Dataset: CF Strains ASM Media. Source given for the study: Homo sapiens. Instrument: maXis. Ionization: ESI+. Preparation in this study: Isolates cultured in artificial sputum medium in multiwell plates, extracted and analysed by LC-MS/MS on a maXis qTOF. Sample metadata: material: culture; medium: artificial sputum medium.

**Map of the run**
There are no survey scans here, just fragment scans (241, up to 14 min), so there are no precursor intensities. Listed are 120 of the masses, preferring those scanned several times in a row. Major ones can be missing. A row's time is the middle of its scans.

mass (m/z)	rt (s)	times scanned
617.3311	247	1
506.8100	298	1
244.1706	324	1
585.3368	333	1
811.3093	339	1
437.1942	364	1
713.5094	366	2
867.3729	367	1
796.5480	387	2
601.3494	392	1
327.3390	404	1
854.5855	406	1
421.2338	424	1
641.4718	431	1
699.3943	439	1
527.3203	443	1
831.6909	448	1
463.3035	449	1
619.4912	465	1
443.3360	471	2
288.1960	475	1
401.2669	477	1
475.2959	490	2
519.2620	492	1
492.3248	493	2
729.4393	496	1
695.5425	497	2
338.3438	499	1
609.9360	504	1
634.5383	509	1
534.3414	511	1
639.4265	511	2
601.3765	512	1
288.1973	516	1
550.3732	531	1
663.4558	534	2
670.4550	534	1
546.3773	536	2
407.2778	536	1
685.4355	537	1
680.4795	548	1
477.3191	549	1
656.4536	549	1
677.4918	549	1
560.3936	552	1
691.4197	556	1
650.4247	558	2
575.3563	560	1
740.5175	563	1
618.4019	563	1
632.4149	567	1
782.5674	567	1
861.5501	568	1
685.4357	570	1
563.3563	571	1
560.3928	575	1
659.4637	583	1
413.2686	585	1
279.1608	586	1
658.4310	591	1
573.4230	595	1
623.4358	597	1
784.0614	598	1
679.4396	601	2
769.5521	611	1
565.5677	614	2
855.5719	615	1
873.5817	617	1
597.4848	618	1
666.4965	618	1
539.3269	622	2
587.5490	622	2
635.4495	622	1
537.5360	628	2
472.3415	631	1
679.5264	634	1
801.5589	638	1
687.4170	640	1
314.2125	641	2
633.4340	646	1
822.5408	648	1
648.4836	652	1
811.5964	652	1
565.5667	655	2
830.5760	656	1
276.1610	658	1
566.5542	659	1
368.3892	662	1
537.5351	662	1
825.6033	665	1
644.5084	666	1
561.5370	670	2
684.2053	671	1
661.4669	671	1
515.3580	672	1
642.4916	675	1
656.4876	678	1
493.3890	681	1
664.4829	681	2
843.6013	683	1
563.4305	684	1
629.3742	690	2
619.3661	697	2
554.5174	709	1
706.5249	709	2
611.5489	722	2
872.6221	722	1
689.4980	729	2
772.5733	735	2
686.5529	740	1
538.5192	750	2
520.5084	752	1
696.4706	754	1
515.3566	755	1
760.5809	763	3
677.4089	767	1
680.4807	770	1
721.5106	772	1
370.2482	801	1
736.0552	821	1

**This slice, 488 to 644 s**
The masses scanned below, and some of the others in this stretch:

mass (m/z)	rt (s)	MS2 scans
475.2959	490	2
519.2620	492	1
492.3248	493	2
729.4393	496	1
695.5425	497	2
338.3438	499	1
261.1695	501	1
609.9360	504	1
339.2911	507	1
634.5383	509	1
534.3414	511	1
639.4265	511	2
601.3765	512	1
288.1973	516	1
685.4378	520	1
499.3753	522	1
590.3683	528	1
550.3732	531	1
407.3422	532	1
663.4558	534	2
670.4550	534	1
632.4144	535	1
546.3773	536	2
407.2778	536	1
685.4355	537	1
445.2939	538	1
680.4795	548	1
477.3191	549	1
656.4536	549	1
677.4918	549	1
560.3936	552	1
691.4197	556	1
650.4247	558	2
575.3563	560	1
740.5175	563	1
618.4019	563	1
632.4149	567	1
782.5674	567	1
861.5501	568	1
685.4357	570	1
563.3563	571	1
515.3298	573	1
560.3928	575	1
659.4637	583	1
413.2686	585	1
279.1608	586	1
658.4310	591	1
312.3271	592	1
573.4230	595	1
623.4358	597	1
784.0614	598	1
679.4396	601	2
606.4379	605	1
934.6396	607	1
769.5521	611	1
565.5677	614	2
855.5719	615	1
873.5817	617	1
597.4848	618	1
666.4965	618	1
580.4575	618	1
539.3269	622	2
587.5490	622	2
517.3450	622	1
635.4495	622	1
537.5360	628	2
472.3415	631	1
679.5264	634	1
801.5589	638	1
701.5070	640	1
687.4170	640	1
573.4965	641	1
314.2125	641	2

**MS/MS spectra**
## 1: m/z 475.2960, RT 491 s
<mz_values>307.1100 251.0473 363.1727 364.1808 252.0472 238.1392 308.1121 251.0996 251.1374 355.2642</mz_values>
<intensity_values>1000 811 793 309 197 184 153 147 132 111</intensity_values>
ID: Best ion formula, uncertain: C28H44O4P+. This scan alone may not settle the call.
Peaks:
- 307.1100 C16H20O4P+
- 363.1727 C20H28O4P+
Possible structures for C28H43O4P [M+H]+ (probability):
- CC(C)(C)CC(C)(C)c1ccc(OP(=O)(O)Oc2ccc(C(C)(C)CC(C)(C)C)cc2)cc1 (14%)
- bis(4-tert-butylphenyl) 2-ethylhexyl phosphate, CCCCC(CC)COP(=O)(Oc1ccc(C(C)(C)C)cc1)Oc1ccc(C(C)(C)C)cc1 (14%)
- bis(2,4-ditert-butylphenyl) hydrogen phosphate, CC(C)(C)c1ccc(OP(=O)(O)Oc2ccc(C(C)(C)C)cc2C(C)(C)C)c(C(C)(C)C)c1 (5%)
- not listed (67%)

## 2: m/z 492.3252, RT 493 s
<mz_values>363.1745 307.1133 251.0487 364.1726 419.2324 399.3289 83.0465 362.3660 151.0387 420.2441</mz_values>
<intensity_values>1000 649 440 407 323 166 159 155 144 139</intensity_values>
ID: Best ion formula, uncertain: C30H42N3O3+. This scan alone may not settle the call. Much of the strong signal is not assigned to this ion.

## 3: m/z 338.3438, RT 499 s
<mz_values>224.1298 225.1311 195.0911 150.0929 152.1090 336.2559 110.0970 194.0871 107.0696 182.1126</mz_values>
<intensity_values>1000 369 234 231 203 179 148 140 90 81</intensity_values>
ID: Small ions: 110.0970 C7H12N+, 107.0696 C4H11O3+. No confident formula. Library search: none.

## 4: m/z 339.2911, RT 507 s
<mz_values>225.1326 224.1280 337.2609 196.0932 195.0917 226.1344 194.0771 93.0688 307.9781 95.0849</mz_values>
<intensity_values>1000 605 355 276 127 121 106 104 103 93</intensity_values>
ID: No confident formula. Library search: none.

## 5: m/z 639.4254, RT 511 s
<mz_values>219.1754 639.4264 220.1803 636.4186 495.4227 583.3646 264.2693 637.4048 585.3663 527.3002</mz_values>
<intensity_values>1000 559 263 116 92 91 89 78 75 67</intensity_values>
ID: Best ion formula, uncertain: C39H59O7+. This ion alone may not settle the call.
Peaks:
- 219.1754 C15H23O+
- 495.4227 C34H55O2+
- 527.3002 C31H43O7+
- 583.3646 C35H51O7+ loss of C4H8
- 639.4264 C39H59O7+ (precursor)

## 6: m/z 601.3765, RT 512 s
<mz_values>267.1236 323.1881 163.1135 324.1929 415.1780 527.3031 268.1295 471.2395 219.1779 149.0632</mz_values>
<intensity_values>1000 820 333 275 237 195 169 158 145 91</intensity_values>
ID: Likely formula C35H52O8 ([M+H]+, ion C35H53O8+). Likely class: Benzene and substituted derivatives.
Peaks:
- 267.1236 C14H19O5+
- 323.1881 C18H27O5+
- 415.1780 C23H27O7+
- 471.2395 C27H35O7+
- 527.3031 C31H43O7+ loss of C4H10O
Possible structures for C35H52O8 [M+H]+ (probability):
- CC(C)(C)c1cc(CCC(=O)OCC(CO)(CO)COC(=O)CCc2cc(C(C)(C)C)c(O)c(C(C)(C)C)c2)ccc1O (in silico) (12%)
- not listed (88%)

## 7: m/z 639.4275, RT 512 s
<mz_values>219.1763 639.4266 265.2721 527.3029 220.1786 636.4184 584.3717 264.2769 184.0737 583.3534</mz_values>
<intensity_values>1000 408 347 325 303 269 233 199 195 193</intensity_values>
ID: Best ion formula, uncertain: C39H59O7+. This ion alone may not settle the call. Much of the strong signal is not assigned to this ion.

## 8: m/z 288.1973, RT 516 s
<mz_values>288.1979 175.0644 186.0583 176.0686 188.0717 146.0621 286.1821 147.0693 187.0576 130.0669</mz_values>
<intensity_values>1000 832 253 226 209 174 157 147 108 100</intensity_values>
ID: Best ion formula, uncertain: C18H26NO2+.

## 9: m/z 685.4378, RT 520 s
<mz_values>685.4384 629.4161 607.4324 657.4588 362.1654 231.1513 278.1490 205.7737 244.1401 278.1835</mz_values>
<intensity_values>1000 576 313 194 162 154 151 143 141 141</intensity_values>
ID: Best ion formula, uncertain: C42H63NaO4P+. This ion alone may not settle the call.

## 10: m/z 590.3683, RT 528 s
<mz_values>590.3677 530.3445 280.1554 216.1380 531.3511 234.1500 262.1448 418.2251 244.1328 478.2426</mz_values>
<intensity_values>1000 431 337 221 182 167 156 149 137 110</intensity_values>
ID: Neutral losses: C2H4O2 to 530.3445. No confident formula. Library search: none.

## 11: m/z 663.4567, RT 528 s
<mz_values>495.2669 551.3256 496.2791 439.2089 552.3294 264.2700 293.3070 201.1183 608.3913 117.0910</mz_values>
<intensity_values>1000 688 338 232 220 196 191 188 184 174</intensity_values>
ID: Ion formula C42H64O4P+; adduct and structure open. This scan alone may not settle the call.

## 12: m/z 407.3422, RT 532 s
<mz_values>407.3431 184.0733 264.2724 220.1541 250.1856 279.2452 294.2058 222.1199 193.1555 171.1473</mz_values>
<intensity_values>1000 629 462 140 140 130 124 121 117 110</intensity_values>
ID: No confident formula. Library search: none.

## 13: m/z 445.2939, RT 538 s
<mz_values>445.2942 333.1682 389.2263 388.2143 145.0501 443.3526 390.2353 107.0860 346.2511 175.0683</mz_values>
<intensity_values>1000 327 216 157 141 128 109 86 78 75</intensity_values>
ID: Best ion formula, uncertain: C25H42NaO5+. This ion alone may not settle the call.

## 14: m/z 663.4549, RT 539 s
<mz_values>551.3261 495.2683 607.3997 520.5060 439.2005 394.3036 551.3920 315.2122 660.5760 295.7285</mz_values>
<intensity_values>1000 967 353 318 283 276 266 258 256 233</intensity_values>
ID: [M+H]+ of C42H63O4P; a weak lead is Tris(2,4-di-tert-butylphenyl)phosphate, CC(C)(C)c1ccc(OP(=O)(Oc2ccc(C(C)(C)C)cc2C(C)(C)C)Oc2ccc(C(C)(C)C)cc2C(C)(C)C)c(C(C)(C)C)c1 or something close to it.

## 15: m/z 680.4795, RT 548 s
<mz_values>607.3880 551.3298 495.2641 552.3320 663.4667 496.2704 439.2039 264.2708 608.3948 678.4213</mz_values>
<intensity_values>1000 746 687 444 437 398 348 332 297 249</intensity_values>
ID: Best ion formula, uncertain: C42H67NO4P+. This scan alone may not settle the call.
Peaks:
- 264.2708 C18H34N+
- 439.2039 C26H32O4P+
- 495.2641 C30H40O4P+
- 551.3298 C34H48O4P+
- 607.3880 C38H56O4P+ loss of C4H11N

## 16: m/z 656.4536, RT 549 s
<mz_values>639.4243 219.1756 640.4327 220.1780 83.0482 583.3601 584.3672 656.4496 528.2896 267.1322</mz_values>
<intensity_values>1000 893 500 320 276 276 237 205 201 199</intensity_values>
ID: Neutral losses: NH3 to 639.4243. Ranked ion formulas (unconfirmed): C34H67NNaO7S+ 0.18. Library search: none.

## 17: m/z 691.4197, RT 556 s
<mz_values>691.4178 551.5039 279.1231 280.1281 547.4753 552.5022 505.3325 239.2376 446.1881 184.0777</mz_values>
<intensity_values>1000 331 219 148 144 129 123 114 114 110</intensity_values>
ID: Ion formula C40H60NaO8+; adduct and structure open. This ion alone may not settle the call.

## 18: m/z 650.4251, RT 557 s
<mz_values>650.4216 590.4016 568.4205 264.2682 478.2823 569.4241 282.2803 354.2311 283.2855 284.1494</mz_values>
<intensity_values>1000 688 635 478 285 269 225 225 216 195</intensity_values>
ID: Best ion formula, uncertain: C36H60NO9+.
Peaks:
- 264.2682 C18H34N+
- 282.2803 C18H36NO+
- 284.1494 C14H22NO5+
- 478.2823 C26H40NO7+
- 568.4205 C32H58NO7+ loss of C4H2O2
- 590.4016 C34H56NO7+ loss of C2H4O2
- 650.4216 C36H60NO9+ (precursor)

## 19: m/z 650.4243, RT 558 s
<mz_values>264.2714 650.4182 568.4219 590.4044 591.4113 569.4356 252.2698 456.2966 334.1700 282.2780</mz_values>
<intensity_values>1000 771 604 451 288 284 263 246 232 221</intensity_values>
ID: Neutral losses: C2H4O2 to 590.4044. No confident formula. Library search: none.

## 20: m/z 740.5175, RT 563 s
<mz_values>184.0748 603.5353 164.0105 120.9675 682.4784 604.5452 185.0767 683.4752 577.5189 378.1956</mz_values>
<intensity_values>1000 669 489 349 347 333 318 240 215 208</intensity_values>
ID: Best ion formula, uncertain: C41H75NO8P+. This scan alone may not settle the call.
Peaks:
- 120.9675 C2H2O4P+
- 164.0105 C4H7NO4P+
- 577.5189 C37H69O4+
- 603.5353 C39H71O4+
- 682.4784 C38H69NO7P+ loss of C3H6O

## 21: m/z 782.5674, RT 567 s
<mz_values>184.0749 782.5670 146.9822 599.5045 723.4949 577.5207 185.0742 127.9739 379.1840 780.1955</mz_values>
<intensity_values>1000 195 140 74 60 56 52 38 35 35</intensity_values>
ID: Tentatively the lipid PC 36:4 (C44H80NO8P, [M+H]+).
Peaks:
- 577.5207 C37H69O4+
- 599.5045 C39H67O4+
- 723.4949 C41H72O8P+ loss of C3H9N
- 782.5670 C44H81NO8P+ (precursor)

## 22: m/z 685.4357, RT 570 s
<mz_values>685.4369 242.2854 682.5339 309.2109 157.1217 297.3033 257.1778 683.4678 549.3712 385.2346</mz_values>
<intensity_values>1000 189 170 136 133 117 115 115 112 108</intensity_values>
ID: Ion formula C42H63NaO4P+; adduct and structure open. This ion alone may not settle the call.

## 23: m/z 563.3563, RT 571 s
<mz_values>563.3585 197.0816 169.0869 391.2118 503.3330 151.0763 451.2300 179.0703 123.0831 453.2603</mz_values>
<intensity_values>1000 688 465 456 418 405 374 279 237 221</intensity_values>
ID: Neutral losses: C2H4O2 to 503.3330. No confident formula. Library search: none.

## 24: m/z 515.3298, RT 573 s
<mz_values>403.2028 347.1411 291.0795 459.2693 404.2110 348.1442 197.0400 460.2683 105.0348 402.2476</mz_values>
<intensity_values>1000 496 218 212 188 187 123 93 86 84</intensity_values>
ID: Likely formula C31H47O4P ([M+H]+, ion C31H48O4P+).
Peaks:
- 105.0348 C7H5O+
- 291.0795 C15H16O4P+
- 347.1411 C19H24O4P+
- 403.2028 C23H32O4P+
- 459.2693 C27H40O4P+ loss of C4H8
Possible structures for C31H47O4P [M+H]+ (probability):
- CC(=O)CP(=O)(Oc1ccc(C(C)(C)C)cc1C(C)(C)C)Oc1ccc(C(C)(C)C)cc1C(C)(C)C (in silico) (6%)
- CC(C)(C)c1cc2c(c(C(C)(C)C)c1)OP(=O)(O)Oc1c(cc(C(C)(C)C)cc1C(C)(C)C)CCC2 (6%)
- not listed (88%)

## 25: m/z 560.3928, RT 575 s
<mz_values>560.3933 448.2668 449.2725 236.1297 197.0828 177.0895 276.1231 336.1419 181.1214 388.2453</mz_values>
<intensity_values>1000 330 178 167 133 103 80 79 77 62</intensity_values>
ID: Best ion formula, uncertain: C31H55NNaO6+. This scan alone may not settle the call.
Peaks:
- 236.1297 C13H18NO3+
- 276.1231 C15H18NO4+
- 336.1419 C15H23NNaO6+
- 388.2453 C21H35NNaO4+
- 448.2668 C23H39NNaO6+
- 560.3933 C31H55NNaO6+ (precursor)

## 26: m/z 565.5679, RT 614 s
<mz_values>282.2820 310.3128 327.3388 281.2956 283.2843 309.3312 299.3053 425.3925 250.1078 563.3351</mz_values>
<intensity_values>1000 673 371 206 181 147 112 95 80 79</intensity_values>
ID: Ion formula C36H73N2O2+; adduct and structure open. Likely class: Fatty Acyls. This scan alone may not settle the call.
Peaks:
- 281.2956 C18H37N2+
- 299.3053 C18H39N2O+
- 310.3128 C20H40NO+
- 327.3388 C20H43N2O+

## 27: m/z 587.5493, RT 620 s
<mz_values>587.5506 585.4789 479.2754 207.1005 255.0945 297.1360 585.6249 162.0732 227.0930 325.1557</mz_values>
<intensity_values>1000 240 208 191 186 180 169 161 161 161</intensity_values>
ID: Ion formula C36H72N2NaO2+; adduct and structure open. This ion alone may not settle the call. Much of the strong signal is not assigned to this ion.

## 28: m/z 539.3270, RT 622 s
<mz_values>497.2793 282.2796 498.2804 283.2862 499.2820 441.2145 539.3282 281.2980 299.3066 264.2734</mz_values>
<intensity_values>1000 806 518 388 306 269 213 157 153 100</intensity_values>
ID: Best ion formula, uncertain: C31H49NaO4P+. This ion alone may not settle the call. Much of the strong signal is not assigned to this ion.

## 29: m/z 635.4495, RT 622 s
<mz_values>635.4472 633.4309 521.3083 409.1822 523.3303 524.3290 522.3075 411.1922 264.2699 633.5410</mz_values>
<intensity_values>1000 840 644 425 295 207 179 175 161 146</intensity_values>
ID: No confident formula. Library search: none.

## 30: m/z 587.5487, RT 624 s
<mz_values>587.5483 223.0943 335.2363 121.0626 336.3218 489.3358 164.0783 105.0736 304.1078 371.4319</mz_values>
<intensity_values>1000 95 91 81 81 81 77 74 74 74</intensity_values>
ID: Ion formula C36H72N2NaO2+; adduct and structure open. This ion alone may not settle the call.

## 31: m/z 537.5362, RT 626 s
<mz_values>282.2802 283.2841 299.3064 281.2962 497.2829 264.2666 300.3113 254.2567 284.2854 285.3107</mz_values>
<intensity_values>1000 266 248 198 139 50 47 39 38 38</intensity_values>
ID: [M+H]+ of C34H68N2O2; a weak lead is N-[2-(hexadecanoylamino)ethyl]hexadecanamide, CCCCCCCCCCCCCCCC(=O)NCCNC(=O)CCCCCCCCCCCCCCC or something close to it. This scan alone may not settle the call.
Peaks:
- 264.2666 C18H34N+
- 281.2962 C18H37N2+
- 282.2802 C18H36NO+
- 299.3064 C18H39N2O+

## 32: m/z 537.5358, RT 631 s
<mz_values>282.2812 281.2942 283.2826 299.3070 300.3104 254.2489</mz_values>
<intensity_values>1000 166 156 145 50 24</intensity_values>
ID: [M+H]+ of C34H68N2O2; a weak lead is N-[2-(hexadecanoylamino)ethyl]hexadecanamide, CCCCCCCCCCCCCCCC(=O)NCCNC(=O)CCCCCCCCCCCCCCC or something close to it. Likely class: Fatty Acyls.
Peaks:
- 281.2942 C18H37N2+
- 282.2812 C18H36NO+
- 299.3070 C18H39N2O+

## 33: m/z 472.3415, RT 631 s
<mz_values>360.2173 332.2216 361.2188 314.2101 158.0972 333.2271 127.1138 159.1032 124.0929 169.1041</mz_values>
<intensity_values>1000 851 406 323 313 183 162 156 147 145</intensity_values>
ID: Small ions: 158.0972 C11H12N+. No confident formula. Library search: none.

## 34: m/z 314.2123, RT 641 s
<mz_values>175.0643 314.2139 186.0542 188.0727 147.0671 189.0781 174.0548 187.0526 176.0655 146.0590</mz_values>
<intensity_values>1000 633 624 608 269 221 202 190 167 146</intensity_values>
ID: Likely formula C20H27NO2 ([M+H]+, ion C20H28NO2+). This scan alone may not settle the call.
Peaks:
- 146.0590 C9H8NO+
- 174.0548 C10H8NO2+
- 186.0542 C11H8NO2+
- 314.2139 C20H28NO2+ (precursor)
Possible structures for C20H27NO2 [M+H]+ (probability):
- 1-hydroxy-2-[(Z)-undec-4-enyl]quinolin-4-one, CCCCCCC=CCCCc1cc(=O)c2ccccc2n1O (11%)
- not listed (89%)

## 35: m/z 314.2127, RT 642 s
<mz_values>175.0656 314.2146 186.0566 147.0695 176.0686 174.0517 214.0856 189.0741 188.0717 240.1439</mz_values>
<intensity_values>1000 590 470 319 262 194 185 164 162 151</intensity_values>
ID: No confident formula. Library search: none.

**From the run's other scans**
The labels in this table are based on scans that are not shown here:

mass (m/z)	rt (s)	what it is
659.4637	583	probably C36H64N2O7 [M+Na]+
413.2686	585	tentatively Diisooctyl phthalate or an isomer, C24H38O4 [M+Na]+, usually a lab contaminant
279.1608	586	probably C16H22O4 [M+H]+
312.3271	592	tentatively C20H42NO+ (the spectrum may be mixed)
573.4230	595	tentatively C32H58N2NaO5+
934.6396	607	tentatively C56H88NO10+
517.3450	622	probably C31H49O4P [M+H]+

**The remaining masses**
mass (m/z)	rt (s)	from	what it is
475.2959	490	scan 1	tentatively C28H44O4P+
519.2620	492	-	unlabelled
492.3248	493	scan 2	tentatively C30H42N3O3+ (the spectrum may be mixed)
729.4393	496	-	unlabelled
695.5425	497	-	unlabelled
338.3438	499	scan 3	unlabelled
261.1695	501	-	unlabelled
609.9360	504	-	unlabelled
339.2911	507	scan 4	unlabelled
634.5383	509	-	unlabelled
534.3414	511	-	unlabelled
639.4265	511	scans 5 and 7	tentatively C39H59O7+
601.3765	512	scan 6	probably C35H52O8 [M+H]+
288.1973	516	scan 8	tentatively C18H26NO2+
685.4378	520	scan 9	tentatively C42H63NaO4P+
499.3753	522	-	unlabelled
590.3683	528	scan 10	unlabelled
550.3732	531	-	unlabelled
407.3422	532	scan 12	unlabelled
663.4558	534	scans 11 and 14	tentatively Tris(2,4-di-tert-butylphenyl)phosphate or an isomer, C42H63O4P [M+H]+, usually a lab contaminant
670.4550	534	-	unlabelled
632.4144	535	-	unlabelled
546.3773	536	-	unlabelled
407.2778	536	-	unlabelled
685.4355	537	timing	probably [M+Na]+ of the molecule that gives 663.4558 (tentatively Tris(2,4-di-tert-butylphenyl)phosphate or an isomer), usually a lab contaminant
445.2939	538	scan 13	tentatively C25H42NaO5+
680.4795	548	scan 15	tentatively C42H67NO4P+
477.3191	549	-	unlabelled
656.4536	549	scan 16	unlabelled
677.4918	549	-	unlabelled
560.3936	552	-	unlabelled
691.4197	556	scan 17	probably C40H60NaO8+
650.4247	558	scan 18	tentatively C36H60NO9+
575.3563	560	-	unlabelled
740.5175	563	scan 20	tentatively C41H75NO8P+
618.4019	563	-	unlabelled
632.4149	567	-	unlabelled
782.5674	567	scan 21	tentatively PC 36:4, C44H80NO8P [M+H]+
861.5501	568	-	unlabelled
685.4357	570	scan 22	probably C42H63NaO4P+
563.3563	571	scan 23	unlabelled
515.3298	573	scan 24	probably C31H47O4P [M+H]+
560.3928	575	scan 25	tentatively C31H55NNaO6+
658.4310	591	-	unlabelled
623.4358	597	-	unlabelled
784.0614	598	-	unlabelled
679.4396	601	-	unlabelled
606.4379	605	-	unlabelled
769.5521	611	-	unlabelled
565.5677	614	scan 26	probably C36H73N2O2+
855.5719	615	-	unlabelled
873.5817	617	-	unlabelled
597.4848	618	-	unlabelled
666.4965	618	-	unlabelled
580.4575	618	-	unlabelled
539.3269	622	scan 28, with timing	probably [M+Na]+ of the molecule that gives 517.3450 (C31H49O4P)
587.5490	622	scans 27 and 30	probably C36H72N2NaO2+ (the spectrum may be mixed)
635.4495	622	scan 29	unlabelled
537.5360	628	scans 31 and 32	tentatively N-[2-(hexadecanoylamino)ethyl]hexadecanamide or an isomer, C34H68N2O2 [M+H]+, usually a lab contaminant
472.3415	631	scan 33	unlabelled
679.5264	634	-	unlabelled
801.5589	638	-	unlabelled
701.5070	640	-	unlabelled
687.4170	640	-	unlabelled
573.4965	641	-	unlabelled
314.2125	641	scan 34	probably C20H27NO2 [M+H]+

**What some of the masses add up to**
- At 534 s, 2 masses probably come from one molecule, tentatively Tris(2,4-di-tert-butylphenyl)phosphate or an isomer (C42H63O4P), usually a lab contaminant: 663.4558 [M+H]+ and 685.4355 [M+Na]+.
- At 622 s, 2 masses probably come from one molecule, C31H49O4P: 517.3450 [M+H]+ and 539.3269 [M+Na]+.